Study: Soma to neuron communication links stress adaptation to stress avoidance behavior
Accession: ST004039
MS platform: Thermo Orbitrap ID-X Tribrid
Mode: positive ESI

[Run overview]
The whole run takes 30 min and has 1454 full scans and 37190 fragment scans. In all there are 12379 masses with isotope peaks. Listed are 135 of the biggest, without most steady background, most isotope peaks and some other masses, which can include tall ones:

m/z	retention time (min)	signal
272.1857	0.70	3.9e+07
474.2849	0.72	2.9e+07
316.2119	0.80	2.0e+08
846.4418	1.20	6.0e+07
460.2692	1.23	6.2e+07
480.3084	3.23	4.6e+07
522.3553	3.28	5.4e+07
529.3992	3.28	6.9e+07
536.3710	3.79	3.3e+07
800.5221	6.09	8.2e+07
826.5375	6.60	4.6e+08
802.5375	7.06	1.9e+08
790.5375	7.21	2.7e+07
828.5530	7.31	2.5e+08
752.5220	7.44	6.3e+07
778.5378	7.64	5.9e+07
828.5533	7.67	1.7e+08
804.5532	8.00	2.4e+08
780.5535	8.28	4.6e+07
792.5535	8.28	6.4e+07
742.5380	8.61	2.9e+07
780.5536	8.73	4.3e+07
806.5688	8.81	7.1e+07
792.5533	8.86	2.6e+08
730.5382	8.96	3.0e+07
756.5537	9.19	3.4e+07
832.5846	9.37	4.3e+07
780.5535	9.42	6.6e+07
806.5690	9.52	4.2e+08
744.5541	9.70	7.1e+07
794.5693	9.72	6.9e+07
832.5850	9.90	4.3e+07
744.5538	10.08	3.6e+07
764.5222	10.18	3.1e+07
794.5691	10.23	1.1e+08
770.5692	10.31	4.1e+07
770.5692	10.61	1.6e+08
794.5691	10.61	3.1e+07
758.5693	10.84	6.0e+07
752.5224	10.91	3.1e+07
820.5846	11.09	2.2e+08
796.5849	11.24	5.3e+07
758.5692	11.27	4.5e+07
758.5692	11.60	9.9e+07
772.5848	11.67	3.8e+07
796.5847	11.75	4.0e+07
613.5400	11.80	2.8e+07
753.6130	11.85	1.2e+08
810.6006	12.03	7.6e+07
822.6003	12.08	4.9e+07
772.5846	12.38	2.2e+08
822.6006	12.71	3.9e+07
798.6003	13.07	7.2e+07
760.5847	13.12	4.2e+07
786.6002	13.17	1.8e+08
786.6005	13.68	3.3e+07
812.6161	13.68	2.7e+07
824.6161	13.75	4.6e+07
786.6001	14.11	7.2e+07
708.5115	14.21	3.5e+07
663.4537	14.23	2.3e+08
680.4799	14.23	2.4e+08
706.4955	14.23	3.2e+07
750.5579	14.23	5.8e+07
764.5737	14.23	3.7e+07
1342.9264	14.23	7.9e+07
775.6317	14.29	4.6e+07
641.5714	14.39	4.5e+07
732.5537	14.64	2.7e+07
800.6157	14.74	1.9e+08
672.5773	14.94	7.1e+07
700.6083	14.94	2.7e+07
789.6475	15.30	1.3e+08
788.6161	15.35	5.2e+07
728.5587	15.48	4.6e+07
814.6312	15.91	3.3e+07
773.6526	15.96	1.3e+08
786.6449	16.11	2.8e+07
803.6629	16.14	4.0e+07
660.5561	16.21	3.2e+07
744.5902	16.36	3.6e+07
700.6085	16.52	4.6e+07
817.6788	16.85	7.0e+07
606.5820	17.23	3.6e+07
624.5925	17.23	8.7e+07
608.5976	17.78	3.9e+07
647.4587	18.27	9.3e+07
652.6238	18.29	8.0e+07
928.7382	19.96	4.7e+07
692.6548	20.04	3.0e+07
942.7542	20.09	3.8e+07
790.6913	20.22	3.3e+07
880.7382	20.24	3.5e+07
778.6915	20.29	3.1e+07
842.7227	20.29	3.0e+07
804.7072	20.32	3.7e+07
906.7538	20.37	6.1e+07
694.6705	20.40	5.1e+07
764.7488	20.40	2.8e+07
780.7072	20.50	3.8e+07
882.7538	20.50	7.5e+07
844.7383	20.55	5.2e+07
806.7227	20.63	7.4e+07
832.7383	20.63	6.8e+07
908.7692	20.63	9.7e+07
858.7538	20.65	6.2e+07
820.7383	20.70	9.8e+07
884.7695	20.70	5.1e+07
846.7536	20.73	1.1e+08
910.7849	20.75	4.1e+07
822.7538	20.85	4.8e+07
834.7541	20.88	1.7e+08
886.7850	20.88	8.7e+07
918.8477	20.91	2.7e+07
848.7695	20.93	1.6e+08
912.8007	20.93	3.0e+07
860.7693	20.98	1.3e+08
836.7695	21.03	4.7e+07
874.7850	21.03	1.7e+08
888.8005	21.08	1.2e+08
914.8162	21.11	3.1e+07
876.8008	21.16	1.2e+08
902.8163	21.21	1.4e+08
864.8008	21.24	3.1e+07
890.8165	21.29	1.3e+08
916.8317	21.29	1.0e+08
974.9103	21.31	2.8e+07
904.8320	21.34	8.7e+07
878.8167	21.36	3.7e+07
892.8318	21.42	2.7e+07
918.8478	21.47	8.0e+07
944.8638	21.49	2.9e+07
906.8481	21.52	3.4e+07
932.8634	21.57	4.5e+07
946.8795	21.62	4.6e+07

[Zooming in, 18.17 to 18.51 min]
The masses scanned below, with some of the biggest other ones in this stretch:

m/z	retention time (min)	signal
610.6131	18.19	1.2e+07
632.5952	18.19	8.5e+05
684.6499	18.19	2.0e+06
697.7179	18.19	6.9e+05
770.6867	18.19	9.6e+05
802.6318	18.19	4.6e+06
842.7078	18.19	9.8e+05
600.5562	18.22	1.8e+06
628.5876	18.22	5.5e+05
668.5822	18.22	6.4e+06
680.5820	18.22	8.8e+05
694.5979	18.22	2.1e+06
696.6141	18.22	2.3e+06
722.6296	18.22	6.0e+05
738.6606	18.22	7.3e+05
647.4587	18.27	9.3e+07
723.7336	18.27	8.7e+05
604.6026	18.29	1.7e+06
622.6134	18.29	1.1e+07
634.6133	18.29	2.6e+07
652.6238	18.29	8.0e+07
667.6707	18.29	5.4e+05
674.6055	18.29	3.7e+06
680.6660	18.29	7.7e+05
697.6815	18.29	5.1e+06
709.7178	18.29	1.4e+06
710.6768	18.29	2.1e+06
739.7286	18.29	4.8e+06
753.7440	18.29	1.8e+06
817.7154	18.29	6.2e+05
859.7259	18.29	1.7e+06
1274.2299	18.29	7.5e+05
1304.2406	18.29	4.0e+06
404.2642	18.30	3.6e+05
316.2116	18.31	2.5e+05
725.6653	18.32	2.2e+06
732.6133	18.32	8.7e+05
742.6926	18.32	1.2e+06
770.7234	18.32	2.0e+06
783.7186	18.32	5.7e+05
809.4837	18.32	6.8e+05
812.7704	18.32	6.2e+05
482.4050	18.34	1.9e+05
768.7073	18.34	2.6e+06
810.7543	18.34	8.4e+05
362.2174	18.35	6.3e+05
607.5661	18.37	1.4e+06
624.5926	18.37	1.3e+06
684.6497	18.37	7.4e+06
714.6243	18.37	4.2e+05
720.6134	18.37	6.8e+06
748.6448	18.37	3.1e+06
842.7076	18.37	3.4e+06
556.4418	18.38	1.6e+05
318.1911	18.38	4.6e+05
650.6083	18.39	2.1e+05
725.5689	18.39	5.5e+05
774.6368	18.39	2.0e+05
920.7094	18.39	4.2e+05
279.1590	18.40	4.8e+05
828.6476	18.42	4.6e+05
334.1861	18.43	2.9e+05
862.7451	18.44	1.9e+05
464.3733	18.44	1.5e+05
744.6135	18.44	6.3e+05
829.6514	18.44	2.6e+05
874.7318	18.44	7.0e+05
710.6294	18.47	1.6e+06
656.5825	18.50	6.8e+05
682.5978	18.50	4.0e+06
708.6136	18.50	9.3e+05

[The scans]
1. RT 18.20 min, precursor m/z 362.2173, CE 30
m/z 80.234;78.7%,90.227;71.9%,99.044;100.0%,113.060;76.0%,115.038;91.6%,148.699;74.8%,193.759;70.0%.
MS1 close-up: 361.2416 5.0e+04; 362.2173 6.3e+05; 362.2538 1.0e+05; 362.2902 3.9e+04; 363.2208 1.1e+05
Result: Composition C17H32NO7+; not identified further. Some main peaks are unassigned, so the spectrum may be mixed.

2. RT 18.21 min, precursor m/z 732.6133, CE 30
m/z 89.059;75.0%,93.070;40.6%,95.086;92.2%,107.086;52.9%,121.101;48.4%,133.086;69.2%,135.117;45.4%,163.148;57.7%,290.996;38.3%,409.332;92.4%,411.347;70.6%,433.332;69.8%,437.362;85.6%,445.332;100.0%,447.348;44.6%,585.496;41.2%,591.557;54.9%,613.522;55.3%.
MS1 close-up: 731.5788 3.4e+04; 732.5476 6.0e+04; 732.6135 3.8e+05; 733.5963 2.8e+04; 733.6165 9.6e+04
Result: Tentative composition C45H82NO6+. This scan alone may not settle the call. (p = 0.88).
Fragment ions: 613.522 = C43H67NO+•; 445.332 = C28H45O4+; 437.362 = C27H49O4+; 433.332 = C27H45O4+; 411.347 = C25H47O4+; 163.148 = C12H19+; 135.117 = C10H15+; 121.101 = C9H13+; 107.086 = C8H11+; 95.086 = C7H11+; 93.070 = C7H9+

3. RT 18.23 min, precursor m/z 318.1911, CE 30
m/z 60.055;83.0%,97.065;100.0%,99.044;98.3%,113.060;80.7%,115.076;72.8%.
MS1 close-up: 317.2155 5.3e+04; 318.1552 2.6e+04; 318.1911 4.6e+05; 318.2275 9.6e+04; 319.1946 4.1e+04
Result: Tentative composition C15H28NO6+. This scan alone may not settle the call. (p = 0.70).
Fragment ions: 115.076 = C6H11O2+; 113.060 = C6H9O2+; 99.044 = C5H7O2+; 97.065 = C6H9O+

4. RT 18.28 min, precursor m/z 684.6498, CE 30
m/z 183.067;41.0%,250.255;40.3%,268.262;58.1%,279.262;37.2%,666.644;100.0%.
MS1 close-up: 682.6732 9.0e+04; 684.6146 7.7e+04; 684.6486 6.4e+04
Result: Composition C42H86NO5+; not identified further. The spectrum may be mixed.

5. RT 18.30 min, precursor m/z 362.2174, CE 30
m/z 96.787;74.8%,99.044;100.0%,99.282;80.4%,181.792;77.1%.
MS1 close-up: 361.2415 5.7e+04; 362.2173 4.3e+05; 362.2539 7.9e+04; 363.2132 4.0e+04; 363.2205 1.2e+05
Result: Composition C17H32NO7+; not identified further. This scan alone may not settle the call. Some main peaks are unassigned, so the spectrum may be mixed.

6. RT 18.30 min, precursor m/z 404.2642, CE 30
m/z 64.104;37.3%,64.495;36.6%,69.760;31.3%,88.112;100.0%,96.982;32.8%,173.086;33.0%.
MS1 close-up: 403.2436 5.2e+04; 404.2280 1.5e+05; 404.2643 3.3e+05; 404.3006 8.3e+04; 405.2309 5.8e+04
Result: Tentative composition C20H38NO7+. This scan alone may not settle the call. Some main peaks are unassigned, so the spectrum may be mixed.

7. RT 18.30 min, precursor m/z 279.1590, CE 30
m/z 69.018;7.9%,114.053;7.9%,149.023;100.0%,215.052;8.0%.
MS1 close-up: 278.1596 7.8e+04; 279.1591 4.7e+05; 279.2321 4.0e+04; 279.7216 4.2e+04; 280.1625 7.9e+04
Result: Composition C16H23O4+; not identified further. (p = 0.94). Class: Benzene and substituted derivatives.
Fragment ions: 149.023 = C8H5O3+
Chance of each structure for C16H22O4 [M+H]+: Dibutyl phthalate, CCCCOC(=O)c1ccccc1C(=O)OCCCC 26%; Octyl hydrogen phthalate, CCCCCCCCOC(=O)c1ccccc1C(=O)O 4%; Diisobutyl phthalate, CC(C)COC(=O)c1ccccc1C(=O)OCC(C)C 4%; not listed 66%

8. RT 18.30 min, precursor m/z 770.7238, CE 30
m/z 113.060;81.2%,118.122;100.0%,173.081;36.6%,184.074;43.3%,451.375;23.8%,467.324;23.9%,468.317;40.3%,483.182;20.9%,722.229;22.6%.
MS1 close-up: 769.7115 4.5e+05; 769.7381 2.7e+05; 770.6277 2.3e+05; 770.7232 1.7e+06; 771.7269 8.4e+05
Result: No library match. No formula scored well. Fragments with one fitting formula: 173.081 C8H13O4+, 118.122 C6H16NO+, 113.060 C6H9O2+.

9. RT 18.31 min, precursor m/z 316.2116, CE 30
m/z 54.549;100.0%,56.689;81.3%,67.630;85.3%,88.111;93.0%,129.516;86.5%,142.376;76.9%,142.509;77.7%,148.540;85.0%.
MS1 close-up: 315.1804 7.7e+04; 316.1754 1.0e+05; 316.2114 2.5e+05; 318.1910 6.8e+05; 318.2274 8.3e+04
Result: Composition C16H30NO5+; not identified further. This scan alone may not settle the call. Some main peaks are unassigned, so the spectrum may be mixed.

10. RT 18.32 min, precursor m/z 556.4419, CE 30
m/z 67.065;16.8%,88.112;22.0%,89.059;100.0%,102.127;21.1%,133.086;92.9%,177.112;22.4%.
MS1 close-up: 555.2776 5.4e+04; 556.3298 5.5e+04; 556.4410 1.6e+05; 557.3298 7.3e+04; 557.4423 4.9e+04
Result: Composition C28H62NO9+; not identified further. (p = 1.00).
Fragment ions: 177.112 = C8H17O4+; 133.086 = C6H13O3+; 89.059 = C4H9O2+

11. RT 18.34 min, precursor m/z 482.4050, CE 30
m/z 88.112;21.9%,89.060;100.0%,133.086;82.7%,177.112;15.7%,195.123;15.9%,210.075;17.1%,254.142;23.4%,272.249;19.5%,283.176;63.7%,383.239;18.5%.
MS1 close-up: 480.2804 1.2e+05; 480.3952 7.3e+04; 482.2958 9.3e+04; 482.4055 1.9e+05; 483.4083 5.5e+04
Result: Composition C25H56NO7+; not identified further. (p = 0.98). Class: Organooxygen compounds.
Fragment ions: 283.176 = C12H27O7+

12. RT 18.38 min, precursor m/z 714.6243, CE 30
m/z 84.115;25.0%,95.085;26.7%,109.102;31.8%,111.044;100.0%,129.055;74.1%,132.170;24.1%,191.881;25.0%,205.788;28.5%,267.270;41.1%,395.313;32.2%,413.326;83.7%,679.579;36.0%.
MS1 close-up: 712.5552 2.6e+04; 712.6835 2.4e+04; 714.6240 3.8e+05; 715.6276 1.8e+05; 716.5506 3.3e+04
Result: Likely formula C42H80O7 ([M+NH4]+, ion C42H84NO7+). (p = 0.95).
Fragment ions: 413.326 = C24H45O5+; 129.055 = C6H9O3+; 111.044 = C6H7O2+; 109.102 = C8H13+; 95.085 = C7H11+
Chance of each structure for C42H80O7 [M+NH4]+: CCCCCCCCCCCCCCCCCC(=O)OC(CO)C1OCC(O)C1OC(=O)CCCCCCCCCCCCCCCCC 14%; CC(C)CCCCCCCCCCCCCCC(=O)OCC(OC(=O)CCCCCCCCCCCCCCC(C)C)C1OCC(O)C1O 8%; CCCCCCCCCCCCCCCCCC(=O)OCC(OC(=O)CCCCCCCCCCCCCCCCC)C1OCC(O)C1O 8%; CCCCCCCCCCCCCCCCCC(=O)OCC1OCC(O)C(OC(=O)CCCCCCCCCCCCCCCCC)C1O 6%; CCCCCCCCCCCCCCCCCC(=O)OC1CC(CO)OC1(CO)OC(=O)CCCCCCCCCCCCCCCCC 5%; not listed 59%

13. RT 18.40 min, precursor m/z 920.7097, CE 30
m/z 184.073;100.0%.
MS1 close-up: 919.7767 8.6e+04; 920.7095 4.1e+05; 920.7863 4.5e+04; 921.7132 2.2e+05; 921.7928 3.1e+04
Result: Likely formula C54H98NO8P ([M+H]+, ion C54H99NO8P+). (p = 0.99). Class: Glycerophospholipids.
Fragment ions: 184.073 = C5H15NO4P+

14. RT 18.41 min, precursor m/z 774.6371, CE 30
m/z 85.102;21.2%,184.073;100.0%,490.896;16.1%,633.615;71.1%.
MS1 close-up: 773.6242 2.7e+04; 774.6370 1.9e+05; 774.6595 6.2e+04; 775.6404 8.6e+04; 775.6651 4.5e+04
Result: Composition C44H89NO7P+; not identified further. (p = 0.93). Class: Glycerophospholipids.
Fragment ions: 633.615 = C42H81O3+; 184.073 = C5H15NO4P+; 85.102 = C6H13+

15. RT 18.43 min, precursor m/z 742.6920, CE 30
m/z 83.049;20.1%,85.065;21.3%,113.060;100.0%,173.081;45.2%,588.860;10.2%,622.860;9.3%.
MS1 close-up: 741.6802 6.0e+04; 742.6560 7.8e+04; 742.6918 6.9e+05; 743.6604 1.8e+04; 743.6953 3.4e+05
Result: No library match. No formula scored well. Fragments with one fitting formula: 113.060 C6H9O2+, 85.065 C5H9O+, 83.049 C5H7O+.

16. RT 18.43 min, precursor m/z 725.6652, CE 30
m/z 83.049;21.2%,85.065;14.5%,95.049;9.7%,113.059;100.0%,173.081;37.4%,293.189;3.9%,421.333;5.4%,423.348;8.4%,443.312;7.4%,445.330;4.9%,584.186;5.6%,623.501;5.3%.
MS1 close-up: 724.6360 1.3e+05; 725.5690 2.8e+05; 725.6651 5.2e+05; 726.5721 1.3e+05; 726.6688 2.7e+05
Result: Formula only (level 4): C45H88O6, [M+H]+.
Fragment ions: 173.081 = C8H13O4+; 113.059 = C6H9O2+; 95.049 = C6H7O+; 85.065 = C5H9O+; 83.049 = C5H7O+

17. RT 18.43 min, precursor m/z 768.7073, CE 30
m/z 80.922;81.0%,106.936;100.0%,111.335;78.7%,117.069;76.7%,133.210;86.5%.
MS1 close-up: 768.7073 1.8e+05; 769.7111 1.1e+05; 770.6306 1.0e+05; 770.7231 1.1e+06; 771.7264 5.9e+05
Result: Tentative composition C47H94NO6+. Some main peaks are unassigned, so the spectrum may be mixed.

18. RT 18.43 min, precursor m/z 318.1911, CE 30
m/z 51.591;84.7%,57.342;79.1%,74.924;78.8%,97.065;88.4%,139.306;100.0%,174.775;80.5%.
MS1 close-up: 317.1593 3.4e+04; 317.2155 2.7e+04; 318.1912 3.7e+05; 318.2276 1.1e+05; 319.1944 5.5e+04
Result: Tentative composition C15H28NO6+. This scan alone may not settle the call. Some main peaks are unassigned, so the spectrum may be mixed.

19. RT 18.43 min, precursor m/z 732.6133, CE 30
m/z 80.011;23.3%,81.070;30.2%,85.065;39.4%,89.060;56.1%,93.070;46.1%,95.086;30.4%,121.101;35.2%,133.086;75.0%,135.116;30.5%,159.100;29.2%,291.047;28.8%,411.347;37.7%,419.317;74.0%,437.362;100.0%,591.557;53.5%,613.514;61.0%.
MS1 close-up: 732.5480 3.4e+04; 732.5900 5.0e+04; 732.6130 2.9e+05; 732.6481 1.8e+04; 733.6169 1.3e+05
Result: Composition C45H82NO6+; not identified further. (p = 0.93). Class: Glycerolipids.
Fragment ions: 437.362 = C27H49O4+; 411.347 = C25H47O4+; 135.116 = C10H15+; 121.101 = C9H13+; 95.086 = C7H11+; 93.070 = C7H9+; 85.065 = C5H9O+; 81.070 = C6H9+

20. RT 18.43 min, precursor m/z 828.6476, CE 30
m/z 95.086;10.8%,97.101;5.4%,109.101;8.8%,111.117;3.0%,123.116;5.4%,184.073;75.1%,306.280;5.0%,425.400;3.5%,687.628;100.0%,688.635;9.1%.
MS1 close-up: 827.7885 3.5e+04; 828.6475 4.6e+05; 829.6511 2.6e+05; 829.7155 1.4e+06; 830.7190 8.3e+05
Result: Composition C47H91NO8P+; not identified further. (p = 0.98). Class: Glycerophospholipids.
Fragment ions: 688.635 = C41H87NO4P+; 687.628 = C45H83O4+; 184.073 = C5H15NO4P+; 123.116 = C9H15+; 109.101 = C8H13+; 97.101 = C7H13+; 95.086 = C7H11+

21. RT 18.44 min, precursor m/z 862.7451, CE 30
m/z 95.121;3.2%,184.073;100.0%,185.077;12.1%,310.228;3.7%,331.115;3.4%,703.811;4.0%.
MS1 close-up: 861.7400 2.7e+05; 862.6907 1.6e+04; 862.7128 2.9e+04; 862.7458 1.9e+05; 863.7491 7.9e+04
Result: [M+H]+ of SM 44:0;O3, C49H101N2O7P. The selected precursor is its M+1 isotope peak. (p = 0.92)

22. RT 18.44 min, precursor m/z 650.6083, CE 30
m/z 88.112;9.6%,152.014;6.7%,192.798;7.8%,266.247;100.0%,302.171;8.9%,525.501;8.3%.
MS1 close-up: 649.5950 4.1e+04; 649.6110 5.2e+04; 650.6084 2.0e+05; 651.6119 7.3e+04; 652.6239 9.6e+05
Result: Tentatively the lipid Cer 41:2;O3 (C41H79NO4, [M+H]+). (p = 0.55).
Fragment ions: 266.247 = C17H32NO+; 88.112 = C5H14N+

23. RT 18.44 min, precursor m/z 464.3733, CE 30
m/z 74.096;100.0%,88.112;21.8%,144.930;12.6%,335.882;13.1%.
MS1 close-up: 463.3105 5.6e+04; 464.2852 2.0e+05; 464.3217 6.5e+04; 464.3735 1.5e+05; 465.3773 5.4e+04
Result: Composition C28H50NO4+; not identified further. (p = 0.93).
Fragment ions: 88.112 = C5H14N+; 74.096 = C4H12N+

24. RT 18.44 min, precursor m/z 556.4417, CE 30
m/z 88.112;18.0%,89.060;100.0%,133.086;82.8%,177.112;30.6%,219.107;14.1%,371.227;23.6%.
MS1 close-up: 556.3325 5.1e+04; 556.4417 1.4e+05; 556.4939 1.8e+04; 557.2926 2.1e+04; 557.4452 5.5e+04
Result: [M+NH4]+ of C28H58O9; probably Octaethylene glycol monododecyl ether, CCCCCCCCCCCCOCCOCCOCCOCCOCCOCCOCCOCCO or a near isomer. (p = 0.74).
Fragment ions: 371.227 = C16H35O9+; 177.112 = C8H17O4+; 133.086 = C6H13O3+; 89.060 = C4H9O2+

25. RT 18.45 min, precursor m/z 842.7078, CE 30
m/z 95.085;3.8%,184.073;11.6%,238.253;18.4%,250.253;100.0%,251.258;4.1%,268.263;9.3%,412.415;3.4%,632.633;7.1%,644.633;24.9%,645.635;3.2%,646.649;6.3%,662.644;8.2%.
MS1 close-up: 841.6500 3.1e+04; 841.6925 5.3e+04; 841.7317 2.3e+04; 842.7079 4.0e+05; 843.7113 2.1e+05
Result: [M+H]+ of HexCer 43:1;O3, C49H95NO9. (p = 0.96).
Fragment ions: 662.644 = C43H84NO3+; 646.649 = C43H84NO2+; 644.633 = C43H82NO2+; 632.633 = C42H82NO2+; 268.263 = C17H34NO+; 250.253 = C17H32N+; 238.253 = C16H32N+

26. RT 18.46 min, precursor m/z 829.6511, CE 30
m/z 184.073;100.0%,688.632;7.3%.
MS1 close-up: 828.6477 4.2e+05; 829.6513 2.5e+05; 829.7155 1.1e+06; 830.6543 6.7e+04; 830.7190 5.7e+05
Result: Tentative composition C47H91NO8P+. The selected precursor is its M+1 isotope peak. (p = 0.87) The spectrum may be mixed.

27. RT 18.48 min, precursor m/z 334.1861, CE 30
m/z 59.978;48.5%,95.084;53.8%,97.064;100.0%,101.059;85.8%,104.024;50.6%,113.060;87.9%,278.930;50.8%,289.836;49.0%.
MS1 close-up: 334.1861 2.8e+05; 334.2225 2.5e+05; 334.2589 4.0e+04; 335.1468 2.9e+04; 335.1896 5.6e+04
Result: Tentative composition C15H28NO7+. This scan alone may not settle the call. (p = 0.88) The spectrum may be mixed.
Fragment ions: 113.060 = C6H9O2+; 101.059 = C5H9O2+; 97.064 = C6H9O+

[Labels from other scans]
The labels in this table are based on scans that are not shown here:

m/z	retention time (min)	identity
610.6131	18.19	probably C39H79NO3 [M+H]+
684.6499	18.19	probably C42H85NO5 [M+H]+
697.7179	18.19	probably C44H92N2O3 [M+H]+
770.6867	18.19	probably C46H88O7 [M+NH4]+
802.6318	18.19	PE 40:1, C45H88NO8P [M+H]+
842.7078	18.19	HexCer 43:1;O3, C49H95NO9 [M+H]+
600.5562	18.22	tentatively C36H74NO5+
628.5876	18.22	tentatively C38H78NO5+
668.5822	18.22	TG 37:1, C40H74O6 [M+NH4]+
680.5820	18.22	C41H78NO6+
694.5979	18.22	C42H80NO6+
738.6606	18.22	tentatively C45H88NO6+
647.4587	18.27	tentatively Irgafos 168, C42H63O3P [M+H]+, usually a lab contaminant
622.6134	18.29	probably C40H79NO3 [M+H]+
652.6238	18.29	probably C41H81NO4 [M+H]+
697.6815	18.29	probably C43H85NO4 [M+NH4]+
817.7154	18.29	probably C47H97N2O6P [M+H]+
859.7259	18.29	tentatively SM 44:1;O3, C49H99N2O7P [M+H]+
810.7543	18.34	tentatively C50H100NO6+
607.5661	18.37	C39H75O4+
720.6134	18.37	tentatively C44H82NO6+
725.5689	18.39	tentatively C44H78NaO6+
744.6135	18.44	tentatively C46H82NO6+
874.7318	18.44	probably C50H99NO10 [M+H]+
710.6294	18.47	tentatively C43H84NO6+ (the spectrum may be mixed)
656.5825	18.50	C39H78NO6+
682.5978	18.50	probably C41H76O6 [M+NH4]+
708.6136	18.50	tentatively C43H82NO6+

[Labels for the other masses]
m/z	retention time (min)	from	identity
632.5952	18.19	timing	probably [M+Na]+ of the molecule that gives 610.6131 (C39H79NO3)
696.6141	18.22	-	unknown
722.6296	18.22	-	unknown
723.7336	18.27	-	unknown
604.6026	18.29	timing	probably [M+H-H2O]+ of the molecule that gives 622.6134 (C40H79NO3)
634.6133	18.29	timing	probably [M+H-H2O]+ of the molecule that gives 652.6238 (C41H81NO4)
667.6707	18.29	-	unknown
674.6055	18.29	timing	probably [M+Na]+ of the molecule that gives 652.6238 (C41H81NO4)
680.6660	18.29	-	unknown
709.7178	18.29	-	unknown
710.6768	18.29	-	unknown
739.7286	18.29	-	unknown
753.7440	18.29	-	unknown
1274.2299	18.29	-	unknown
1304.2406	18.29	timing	probably [2M+H]+ of the molecule that gives 652.6238 (C41H81NO4)
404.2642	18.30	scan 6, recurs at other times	tentatively C20H38NO7+ (the spectrum may be mixed) (perhaps background, or a peak's tail)
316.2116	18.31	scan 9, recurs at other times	probably C16H30NO5+ (the spectrum may be mixed) (perhaps background, or a peak's tail)
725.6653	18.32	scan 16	probably C45H88O6 [M+H]+
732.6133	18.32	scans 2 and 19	tentatively C45H82NO6+
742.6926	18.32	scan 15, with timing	probably [M+NH4]+ of the molecule that gives 725.6653 (C45H88O6)
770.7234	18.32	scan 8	unknown
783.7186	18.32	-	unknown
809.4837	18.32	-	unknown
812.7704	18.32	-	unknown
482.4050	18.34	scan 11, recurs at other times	C25H56NO7+ (perhaps background, or a peak's tail)
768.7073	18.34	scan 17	tentatively C47H94NO6+ (the spectrum may be mixed)
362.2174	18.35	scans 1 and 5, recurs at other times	probably C17H32NO7+ (the spectrum may be mixed) (perhaps background, or a peak's tail)
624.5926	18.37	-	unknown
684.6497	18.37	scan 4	probably C42H86NO5+ (the spectrum may be mixed)
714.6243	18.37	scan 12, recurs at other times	probably C42H80O7 [M+NH4]+ (perhaps background, or a peak's tail)
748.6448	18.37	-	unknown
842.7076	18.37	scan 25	HexCer 43:1;O3, C49H95NO9 [M+H]+
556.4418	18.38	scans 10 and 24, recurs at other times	likely Octaethylene glycol monododecyl ether or an isomer, C28H58O9 [M+NH4]+, usually a lab contaminant (perhaps background, or a peak's tail)
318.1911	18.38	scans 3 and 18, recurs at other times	tentatively C15H28NO6+ (perhaps background, or a peak's tail)
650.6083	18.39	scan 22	tentatively Cer 41:2;O3, C41H79NO4 [M+H]+
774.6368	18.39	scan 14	C44H89NO7P+
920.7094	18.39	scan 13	probably C54H98NO8P [M+H]+
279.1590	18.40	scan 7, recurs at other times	C16H23O4+ (perhaps background, or a peak's tail)
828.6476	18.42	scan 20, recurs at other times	C47H91NO8P+ (perhaps background, or a peak's tail)
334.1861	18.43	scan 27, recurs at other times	tentatively C15H28NO7+ (the spectrum may be mixed) (perhaps background, or a peak's tail)
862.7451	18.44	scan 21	perhaps an isotope peak of C49H102N2O7P+
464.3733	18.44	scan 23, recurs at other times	C28H50NO4+ (perhaps background, or a peak's tail)
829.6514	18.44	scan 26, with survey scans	probably an isotope peak of 828.6476

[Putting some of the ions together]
- At 18.19 min, 2 masses probably come from one molecule, C39H79NO3: 610.6131 [M+H]+ and 632.5952 [M+Na]+.
- At 18.29 min, 4 masses probably come from one molecule, C41H81NO4: 652.6238 [M+H]+, 674.6055 [M+Na]+, 634.6133 [M+H-H2O]+ and 1304.2406 [2M+H]+.
- At 18.29 min, 2 masses probably come from one molecule, C40H79NO3: 622.6134 [M+H]+ and 604.6026 [M+H-H2O]+.
- At 18.32 min, 2 masses probably come from one molecule, C45H88O6: 725.6653 [M+H]+ and 742.6926 [M+NH4]+.